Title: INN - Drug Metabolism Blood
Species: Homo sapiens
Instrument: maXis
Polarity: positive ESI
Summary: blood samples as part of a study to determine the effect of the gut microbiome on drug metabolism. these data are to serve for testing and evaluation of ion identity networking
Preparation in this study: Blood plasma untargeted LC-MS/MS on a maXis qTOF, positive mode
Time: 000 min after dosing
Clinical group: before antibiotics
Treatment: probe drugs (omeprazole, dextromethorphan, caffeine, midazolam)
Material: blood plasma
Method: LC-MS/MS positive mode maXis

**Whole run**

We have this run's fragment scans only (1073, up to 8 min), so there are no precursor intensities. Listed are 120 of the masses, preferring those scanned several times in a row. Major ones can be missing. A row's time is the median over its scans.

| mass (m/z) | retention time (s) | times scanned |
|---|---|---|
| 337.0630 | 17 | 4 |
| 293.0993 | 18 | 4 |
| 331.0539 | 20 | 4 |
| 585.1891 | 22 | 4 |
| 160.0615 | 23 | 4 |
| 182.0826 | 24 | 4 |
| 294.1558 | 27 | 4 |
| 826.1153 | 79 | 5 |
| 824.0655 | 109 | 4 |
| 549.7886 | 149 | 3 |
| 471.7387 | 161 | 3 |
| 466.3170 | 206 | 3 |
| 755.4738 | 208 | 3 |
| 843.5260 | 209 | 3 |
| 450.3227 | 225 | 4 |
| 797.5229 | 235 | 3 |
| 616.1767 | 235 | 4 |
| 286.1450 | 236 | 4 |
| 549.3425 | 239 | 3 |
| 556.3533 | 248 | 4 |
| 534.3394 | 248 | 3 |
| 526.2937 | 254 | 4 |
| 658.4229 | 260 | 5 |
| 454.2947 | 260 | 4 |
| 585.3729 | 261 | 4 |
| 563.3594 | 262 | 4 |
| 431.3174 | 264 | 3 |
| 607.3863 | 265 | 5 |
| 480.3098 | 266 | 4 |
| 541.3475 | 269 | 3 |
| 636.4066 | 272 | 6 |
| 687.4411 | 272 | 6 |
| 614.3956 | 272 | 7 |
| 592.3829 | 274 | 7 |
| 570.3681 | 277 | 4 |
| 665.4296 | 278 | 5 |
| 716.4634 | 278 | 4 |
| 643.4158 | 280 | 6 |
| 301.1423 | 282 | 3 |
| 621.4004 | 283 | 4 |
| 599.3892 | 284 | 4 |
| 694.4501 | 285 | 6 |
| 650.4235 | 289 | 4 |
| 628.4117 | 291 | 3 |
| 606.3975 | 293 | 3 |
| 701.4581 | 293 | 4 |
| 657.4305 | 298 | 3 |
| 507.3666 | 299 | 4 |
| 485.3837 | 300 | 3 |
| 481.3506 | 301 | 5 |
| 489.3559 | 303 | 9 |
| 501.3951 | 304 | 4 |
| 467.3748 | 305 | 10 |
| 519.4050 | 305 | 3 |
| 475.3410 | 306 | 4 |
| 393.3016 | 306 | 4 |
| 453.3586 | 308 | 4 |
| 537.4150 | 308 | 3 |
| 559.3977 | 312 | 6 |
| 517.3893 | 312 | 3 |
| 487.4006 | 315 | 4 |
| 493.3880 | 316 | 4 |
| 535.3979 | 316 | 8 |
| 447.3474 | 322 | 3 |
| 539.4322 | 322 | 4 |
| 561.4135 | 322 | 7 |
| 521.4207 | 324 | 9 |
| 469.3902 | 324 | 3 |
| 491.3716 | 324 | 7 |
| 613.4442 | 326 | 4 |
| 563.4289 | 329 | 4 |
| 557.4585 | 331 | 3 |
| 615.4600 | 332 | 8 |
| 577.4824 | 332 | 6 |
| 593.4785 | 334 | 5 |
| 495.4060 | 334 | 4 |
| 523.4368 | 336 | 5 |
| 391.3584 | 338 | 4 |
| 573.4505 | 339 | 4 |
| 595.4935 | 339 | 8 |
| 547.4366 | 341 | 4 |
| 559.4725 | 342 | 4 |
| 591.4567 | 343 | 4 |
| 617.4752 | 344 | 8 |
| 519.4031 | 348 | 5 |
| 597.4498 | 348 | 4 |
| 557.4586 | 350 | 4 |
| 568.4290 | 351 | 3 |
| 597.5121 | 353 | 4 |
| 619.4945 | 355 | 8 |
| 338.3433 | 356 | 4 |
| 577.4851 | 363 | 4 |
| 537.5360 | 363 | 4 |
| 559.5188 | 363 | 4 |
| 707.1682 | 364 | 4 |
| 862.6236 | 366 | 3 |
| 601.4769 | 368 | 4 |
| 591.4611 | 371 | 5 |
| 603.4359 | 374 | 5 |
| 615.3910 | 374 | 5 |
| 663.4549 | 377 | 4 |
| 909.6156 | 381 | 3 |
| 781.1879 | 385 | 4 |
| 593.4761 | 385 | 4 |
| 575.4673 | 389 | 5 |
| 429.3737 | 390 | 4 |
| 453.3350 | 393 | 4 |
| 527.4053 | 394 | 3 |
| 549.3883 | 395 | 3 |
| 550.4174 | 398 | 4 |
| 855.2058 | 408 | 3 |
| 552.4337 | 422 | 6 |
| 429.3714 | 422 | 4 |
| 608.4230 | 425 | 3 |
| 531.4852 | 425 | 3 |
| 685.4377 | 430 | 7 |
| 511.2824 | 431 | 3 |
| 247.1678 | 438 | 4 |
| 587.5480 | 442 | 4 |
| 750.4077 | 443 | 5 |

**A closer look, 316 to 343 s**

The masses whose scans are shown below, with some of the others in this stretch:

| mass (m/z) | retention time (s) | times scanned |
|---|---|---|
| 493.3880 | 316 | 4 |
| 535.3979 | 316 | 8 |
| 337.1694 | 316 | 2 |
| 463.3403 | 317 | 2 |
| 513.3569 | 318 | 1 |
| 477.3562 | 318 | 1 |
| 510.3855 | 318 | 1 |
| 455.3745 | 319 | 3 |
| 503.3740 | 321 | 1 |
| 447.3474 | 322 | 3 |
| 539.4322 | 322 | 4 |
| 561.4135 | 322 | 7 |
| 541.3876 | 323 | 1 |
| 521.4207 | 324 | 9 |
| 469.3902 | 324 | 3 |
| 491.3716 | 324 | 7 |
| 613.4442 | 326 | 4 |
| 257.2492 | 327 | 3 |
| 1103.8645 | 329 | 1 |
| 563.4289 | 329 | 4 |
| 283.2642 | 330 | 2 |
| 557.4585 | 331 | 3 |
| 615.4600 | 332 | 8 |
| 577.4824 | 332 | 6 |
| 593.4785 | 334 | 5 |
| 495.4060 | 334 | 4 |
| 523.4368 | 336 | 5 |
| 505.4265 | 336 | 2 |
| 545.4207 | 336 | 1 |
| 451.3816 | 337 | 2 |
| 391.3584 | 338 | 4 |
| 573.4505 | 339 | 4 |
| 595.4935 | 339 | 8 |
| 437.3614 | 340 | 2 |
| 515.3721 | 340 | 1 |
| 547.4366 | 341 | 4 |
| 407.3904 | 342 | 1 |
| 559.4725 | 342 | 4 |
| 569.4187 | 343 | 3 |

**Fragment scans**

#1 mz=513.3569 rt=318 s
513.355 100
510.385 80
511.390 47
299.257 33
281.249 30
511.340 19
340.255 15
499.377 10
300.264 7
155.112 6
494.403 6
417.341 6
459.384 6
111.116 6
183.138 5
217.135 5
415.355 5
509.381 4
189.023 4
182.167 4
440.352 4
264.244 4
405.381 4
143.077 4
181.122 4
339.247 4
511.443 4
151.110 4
Best ion formula, uncertain: C30H50NaO5+. This ion alone may not settle the call.

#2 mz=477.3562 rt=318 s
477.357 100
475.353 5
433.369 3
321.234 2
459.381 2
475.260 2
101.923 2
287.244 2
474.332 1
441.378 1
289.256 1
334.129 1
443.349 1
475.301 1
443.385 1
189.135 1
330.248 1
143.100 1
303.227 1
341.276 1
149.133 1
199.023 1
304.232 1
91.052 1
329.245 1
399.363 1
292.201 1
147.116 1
Best ion formula, uncertain: C29H49O5+. A better scan would help confirm this.

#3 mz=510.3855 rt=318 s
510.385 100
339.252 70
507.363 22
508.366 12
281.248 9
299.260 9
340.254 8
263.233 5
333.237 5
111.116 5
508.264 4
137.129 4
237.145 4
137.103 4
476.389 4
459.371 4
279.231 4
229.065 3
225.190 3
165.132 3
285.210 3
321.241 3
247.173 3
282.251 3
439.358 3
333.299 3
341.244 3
Best ion formula, uncertain: C30H53O6+. What was isolated is the M+1 isotope of that ion.

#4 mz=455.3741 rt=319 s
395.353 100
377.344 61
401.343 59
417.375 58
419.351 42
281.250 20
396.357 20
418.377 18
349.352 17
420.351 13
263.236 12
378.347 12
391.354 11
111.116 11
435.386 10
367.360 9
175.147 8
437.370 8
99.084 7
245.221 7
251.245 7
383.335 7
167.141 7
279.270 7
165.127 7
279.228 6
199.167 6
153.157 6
C27H51O5+; most likely C27H50O5 as [M+H]+. No structure assigned.
Assigned peaks: 419.351: C27H47O3+ | 401.343: C27H45O2+ | 395.353: C25H47O3+ | 391.354: C26H47O2+ | 383.335: C27H43O+ | 377.344: C25H45O2+ | 367.360: C24H47O2+ | 281.250: C18H33O2+ | 279.270: C19H35O+ | 263.236: C18H31O+ | 175.147: C13H19+ | 167.141: C11H19O+ | 165.127: C11H17O+ | 111.116: C8H15+

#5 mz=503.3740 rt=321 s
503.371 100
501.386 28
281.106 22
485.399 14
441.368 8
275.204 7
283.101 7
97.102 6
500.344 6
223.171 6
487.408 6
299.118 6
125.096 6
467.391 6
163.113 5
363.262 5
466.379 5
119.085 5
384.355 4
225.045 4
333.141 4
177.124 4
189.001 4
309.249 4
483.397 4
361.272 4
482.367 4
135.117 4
By mass alone: 97.102 C7H13+.

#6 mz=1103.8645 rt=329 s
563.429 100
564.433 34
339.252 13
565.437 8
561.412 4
Best ion formula, uncertain: C64H120NaO12+. This ion alone may not settle the call. Some main peaks are unassigned, so the spectrum may be mixed.

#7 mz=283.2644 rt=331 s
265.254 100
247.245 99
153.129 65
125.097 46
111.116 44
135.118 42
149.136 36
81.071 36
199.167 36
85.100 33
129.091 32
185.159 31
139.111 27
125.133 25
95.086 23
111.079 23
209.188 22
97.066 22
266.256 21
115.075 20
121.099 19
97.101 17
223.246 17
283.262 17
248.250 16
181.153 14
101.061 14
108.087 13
The ion is C18H35O2+.
Assigned peaks: 283.262: C18H35O2+ (precursor) | 265.254: C18H33O+ | 247.245: C18H31+ | 209.188: C14H25O+ | 153.129: C10H17O+ | 139.111: C9H15O+ | 135.118: C10H15+ | 129.091: C7H13O2+ | 125.133: C9H17+ | 125.097: C8H13O+ | 121.099: C9H13+ | 115.075: C6H11O2+ | 111.116: C8H15+ | 111.079: C7H11O+ | 101.061: C5H9O2+ | 97.101: C7H13+ | 97.066: C6H9O+ | 95.086: C7H11+ | 85.100: C6H13+ | 81.071: C6H9+

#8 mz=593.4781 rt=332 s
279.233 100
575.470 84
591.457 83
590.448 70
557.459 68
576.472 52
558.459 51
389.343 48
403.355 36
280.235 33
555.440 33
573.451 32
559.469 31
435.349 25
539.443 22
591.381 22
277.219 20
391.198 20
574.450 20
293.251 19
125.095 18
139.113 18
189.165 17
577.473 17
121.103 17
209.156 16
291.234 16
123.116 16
The ion is C36H65O6+.
Assigned peaks: 575.470: C36H63O5+ | 557.459: C36H61O4+ | 539.443: C36H59O3+ | 435.349: C27H47O4+ | 403.355: C27H47O2+ | 389.343: C26H45O2+ | 291.234: C19H31O2+ | 279.233: C18H31O2+ | 277.219: C18H29O2+ | 209.156: C13H21O2+ | 189.165: C14H21+ | 139.113: C9H15O+ | 125.095: C8H13O+ | 123.116: C9H15+ | 121.103: C9H13+

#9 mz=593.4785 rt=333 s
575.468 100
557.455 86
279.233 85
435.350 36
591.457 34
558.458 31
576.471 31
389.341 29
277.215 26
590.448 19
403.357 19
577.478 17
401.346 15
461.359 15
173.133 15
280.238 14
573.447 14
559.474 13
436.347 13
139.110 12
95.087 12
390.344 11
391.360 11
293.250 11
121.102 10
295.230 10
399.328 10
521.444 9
The ion is C36H65O6+.
Assigned peaks: 575.468: C36H63O5+ | 557.455: C36H61O4+ | 461.359: C29H49O4+ | 435.350: C27H47O4+ | 403.357: C27H47O2+ | 401.346: C27H45O2+ | 391.360: C26H47O2+ | 389.341: C26H45O2+ | 295.230: C18H31O3+ | 293.250: C19H33O2+ | 279.233: C18H31O2+ | 277.215: C18H29O2+ | 173.133: C13H17+ | 139.110: C9H15O+ | 121.102: C9H13+ | 95.087: C7H11+

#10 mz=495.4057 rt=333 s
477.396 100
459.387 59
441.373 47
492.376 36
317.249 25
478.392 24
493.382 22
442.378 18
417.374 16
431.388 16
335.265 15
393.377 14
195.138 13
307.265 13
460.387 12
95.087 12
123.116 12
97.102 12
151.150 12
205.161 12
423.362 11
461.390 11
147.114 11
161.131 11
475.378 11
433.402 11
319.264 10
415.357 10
Best ion formula, uncertain: C30H55O5+.
Assigned peaks: 477.396: C30H53O4+ | 459.387: C30H51O3+ | 441.373: C30H49O2+ | 433.402: C29H53O2+ | 431.388: C29H51O2+ | 423.362: C30H47O+ | 417.374: C28H49O2+ | 415.357: C28H47O2+ | 393.377: C26H49O2+ | 319.264: C21H35O2+ | 307.265: C20H35O2+ | 205.161: C14H21O+ | 195.138: C12H19O2+ | 161.131: C12H17+ | 151.150: C11H19+ | 123.116: C9H15+ | 97.102: C7H13+ | 95.087: C7H11+

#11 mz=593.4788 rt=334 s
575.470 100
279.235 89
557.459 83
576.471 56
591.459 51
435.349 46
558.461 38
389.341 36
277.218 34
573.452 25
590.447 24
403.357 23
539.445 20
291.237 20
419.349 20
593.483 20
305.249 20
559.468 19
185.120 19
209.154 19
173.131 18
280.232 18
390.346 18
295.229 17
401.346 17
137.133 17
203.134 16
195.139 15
The ion is C36H65O6+.
Assigned peaks: 593.483: C36H65O6+ (precursor) | 575.470: C36H63O5+ | 557.459: C36H61O4+ | 539.445: C36H59O3+ | 435.349: C27H47O4+ | 419.349: C27H47O3+ | 403.357: C27H47O2+ | 401.346: C27H45O2+ | 389.341: C26H45O2+ | 305.249: C20H33O2+ | 295.229: C18H31O3+ | 279.235: C18H31O2+ | 277.218: C18H29O2+ | 209.154: C13H21O2+ | 195.139: C12H19O2+ | 173.131: C13H17+ | 137.133: C10H17+

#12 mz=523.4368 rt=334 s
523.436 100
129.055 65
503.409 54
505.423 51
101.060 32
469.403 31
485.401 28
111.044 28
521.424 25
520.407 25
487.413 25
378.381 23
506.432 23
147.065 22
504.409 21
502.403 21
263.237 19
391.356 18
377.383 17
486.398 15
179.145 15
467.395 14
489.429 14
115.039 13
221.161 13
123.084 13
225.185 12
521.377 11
Best ion formula, uncertain: C32H59O5+.
Assigned peaks: 523.436: C32H59O5+ (precursor) | 505.423: C32H57O4+ | 487.413: C32H55O3+ | 469.403: C32H53O2+ | 391.356: C26H47O2+ | 263.237: C18H31O+ | 225.185: C14H25O2+ | 179.145: C12H19O+ | 147.065: C6H11O4+ | 129.055: C6H9O3+ | 115.039: C5H7O3+ | 111.044: C6H7O2+ | 101.060: C5H9O2+

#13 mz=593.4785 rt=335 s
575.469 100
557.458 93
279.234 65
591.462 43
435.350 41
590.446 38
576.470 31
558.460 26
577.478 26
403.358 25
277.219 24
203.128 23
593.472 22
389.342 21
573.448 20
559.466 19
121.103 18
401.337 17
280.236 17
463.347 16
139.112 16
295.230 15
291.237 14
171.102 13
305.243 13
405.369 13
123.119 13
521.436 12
Best ion formula, uncertain: C36H65O6+.
Assigned peaks: 593.472: C36H65O6+ (precursor) | 575.469: C36H63O5+ | 557.458: C36H61O4+ | 521.436: C36H57O2+ | 463.347: C28H47O5+ | 435.350: C27H47O4+ | 405.369: C27H49O2+ | 403.358: C27H47O2+ | 389.342: C26H45O2+ | 295.230: C18H31O3+ | 279.234: C18H31O2+ | 277.219: C18H29O2+ | 203.128: C10H19O4+ | 171.102: C9H15O3+ | 139.112: C9H15O+ | 121.103: C9H13+

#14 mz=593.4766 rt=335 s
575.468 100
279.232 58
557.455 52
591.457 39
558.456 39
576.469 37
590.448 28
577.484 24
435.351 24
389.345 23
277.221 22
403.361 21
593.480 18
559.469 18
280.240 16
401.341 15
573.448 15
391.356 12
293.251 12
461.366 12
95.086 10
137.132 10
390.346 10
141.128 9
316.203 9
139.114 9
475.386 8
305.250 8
The ion is C36H65O6+.
Assigned peaks: 593.480: C36H65O6+ (precursor) | 575.468: C36H63O5+ | 557.455: C36H61O4+ | 461.366: C29H49O4+ | 435.351: C27H47O4+ | 403.361: C27H47O2+ | 401.341: C27H45O2+ | 391.356: C26H47O2+ | 389.345: C26H45O2+ | 305.250: C20H33O2+ | 279.232: C18H31O2+ | 141.128: C9H17O+ | 139.114: C9H15O+ | 137.132: C10H17+ | 95.086: C7H11+

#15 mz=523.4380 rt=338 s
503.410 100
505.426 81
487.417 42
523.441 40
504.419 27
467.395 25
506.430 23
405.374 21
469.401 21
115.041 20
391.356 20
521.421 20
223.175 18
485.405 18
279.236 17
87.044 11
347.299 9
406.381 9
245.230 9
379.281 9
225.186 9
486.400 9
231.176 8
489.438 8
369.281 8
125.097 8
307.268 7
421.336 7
Losses from the precursor: H2O to 505.426, 2 H2O to 487.417. By mass alone: 87.044 C4H7O2+.

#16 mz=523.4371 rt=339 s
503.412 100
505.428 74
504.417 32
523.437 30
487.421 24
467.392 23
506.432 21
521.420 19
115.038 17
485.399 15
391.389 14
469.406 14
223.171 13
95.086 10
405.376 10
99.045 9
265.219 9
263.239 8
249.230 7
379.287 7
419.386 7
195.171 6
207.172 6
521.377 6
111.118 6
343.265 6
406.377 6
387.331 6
Best formula C32H58O5 as [M+H]+; not identified further.
Assigned peaks: 523.437: C32H59O5+ (precursor) | 505.428: C32H57O4+ | 469.406: C32H53O2+ | 419.386: C28H51O2+ | 405.376: C27H49O2+ | 391.389: C27H51O+ | 379.287: C23H39O4+ | 265.219: C17H29O2+ | 263.239: C18H31O+ | 223.171: C14H23O2+ | 207.172: C14H23O+ | 115.038: C5H7O3+ | 111.118: C8H15+ | 99.045: C5H7O2+ | 95.086: C7H11+

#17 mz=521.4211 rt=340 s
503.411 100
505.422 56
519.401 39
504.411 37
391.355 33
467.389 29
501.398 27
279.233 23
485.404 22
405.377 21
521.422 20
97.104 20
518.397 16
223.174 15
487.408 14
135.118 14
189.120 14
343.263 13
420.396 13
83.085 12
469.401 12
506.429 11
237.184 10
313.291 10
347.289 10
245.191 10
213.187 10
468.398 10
C32H57O5+ fits the precursor's mass; [M+H]+ of C32H56O5. Structure not assigned.
Assigned peaks: 521.422: C32H57O5+ (precursor) | 503.411: C32H55O4+ | 485.404: C32H53O3+ | 467.389: C32H51O2+ | 405.377: C27H49O2+ | 391.355: C26H47O2+ | 313.291: C23H37+ | 279.233: C18H31O2+ | 245.191: C17H25O+ | 237.184: C15H25O2+ | 213.187: C13H25O2+ | 135.118: C10H15+ | 83.085: C6H11+

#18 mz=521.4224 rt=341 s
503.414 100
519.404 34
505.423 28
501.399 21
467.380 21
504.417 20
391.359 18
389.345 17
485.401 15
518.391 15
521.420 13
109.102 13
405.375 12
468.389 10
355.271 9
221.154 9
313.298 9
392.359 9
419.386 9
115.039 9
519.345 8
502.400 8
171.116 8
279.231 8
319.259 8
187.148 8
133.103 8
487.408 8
Losses from the precursor: H2O to 503.414, 2 H2O to 485.401. By mass alone: 109.102 C8H13+.

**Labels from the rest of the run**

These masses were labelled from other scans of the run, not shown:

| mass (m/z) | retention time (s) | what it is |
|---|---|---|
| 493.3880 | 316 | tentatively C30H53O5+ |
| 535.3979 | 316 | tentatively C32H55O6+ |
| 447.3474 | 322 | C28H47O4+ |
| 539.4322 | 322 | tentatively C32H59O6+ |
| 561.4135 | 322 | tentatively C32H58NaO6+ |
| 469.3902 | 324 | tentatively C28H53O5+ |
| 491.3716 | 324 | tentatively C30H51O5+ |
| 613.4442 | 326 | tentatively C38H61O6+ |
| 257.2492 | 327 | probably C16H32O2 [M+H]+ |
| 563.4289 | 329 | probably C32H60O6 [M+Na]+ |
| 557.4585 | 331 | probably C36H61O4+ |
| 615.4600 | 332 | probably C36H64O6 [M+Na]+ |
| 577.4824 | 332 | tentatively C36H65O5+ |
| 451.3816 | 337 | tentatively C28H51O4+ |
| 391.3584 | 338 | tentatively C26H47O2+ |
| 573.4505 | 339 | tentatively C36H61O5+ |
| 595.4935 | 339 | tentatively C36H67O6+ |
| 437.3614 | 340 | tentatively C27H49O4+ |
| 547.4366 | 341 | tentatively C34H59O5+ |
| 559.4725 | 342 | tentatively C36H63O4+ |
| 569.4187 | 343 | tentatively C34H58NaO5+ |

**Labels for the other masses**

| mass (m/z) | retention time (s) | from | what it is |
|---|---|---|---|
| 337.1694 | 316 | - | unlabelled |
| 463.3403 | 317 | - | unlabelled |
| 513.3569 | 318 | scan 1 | tentatively C30H50NaO5+ |
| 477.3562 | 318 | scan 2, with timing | tentatively C29H49O5+, though it may just be [M+Na]+ of the molecule that gives 455.3745 (C27H50O5) |
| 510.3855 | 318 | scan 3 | perhaps an isotope peak of C30H53O6+ |
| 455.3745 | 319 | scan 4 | probably C27H50O5 [M+H]+ |
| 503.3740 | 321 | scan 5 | unlabelled |
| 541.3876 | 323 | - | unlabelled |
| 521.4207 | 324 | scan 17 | probably C32H56O5 [M+H]+ |
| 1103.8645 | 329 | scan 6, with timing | probably [2M+Na]+ of the molecule that gives 563.4289 (C32H60O6) |
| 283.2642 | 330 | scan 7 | C18H35O2+ |
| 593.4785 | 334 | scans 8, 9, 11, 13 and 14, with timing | probably [M+H]+ of the molecule that gives 615.4600 (C36H64O6) |
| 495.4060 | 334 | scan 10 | tentatively C30H55O5+ |
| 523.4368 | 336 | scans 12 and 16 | probably C32H58O5 [M+H]+ |
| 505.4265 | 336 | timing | probably [M+H-H2O]+ of the molecule that gives 523.4368 (C32H58O5) |
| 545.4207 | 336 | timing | probably [M+Na]+ of the molecule that gives 523.4368 (C32H58O5) |
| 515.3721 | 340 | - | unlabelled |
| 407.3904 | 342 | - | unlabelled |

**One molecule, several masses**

- At 329 s, 2 masses probably come from one molecule, C32H60O6: 563.4289 [M+Na]+ and 1103.8645 [2M+Na]+.
- At 332 s, 2 masses probably come from one molecule, C36H64O6: 615.4600 [M+Na]+ and 593.4785 [M+H]+.
- At 336 s, 3 masses probably come from one molecule, C32H58O5: 523.4368 [M+H]+, 545.4207 [M+Na]+ and 505.4265 [M+H-H2O]+.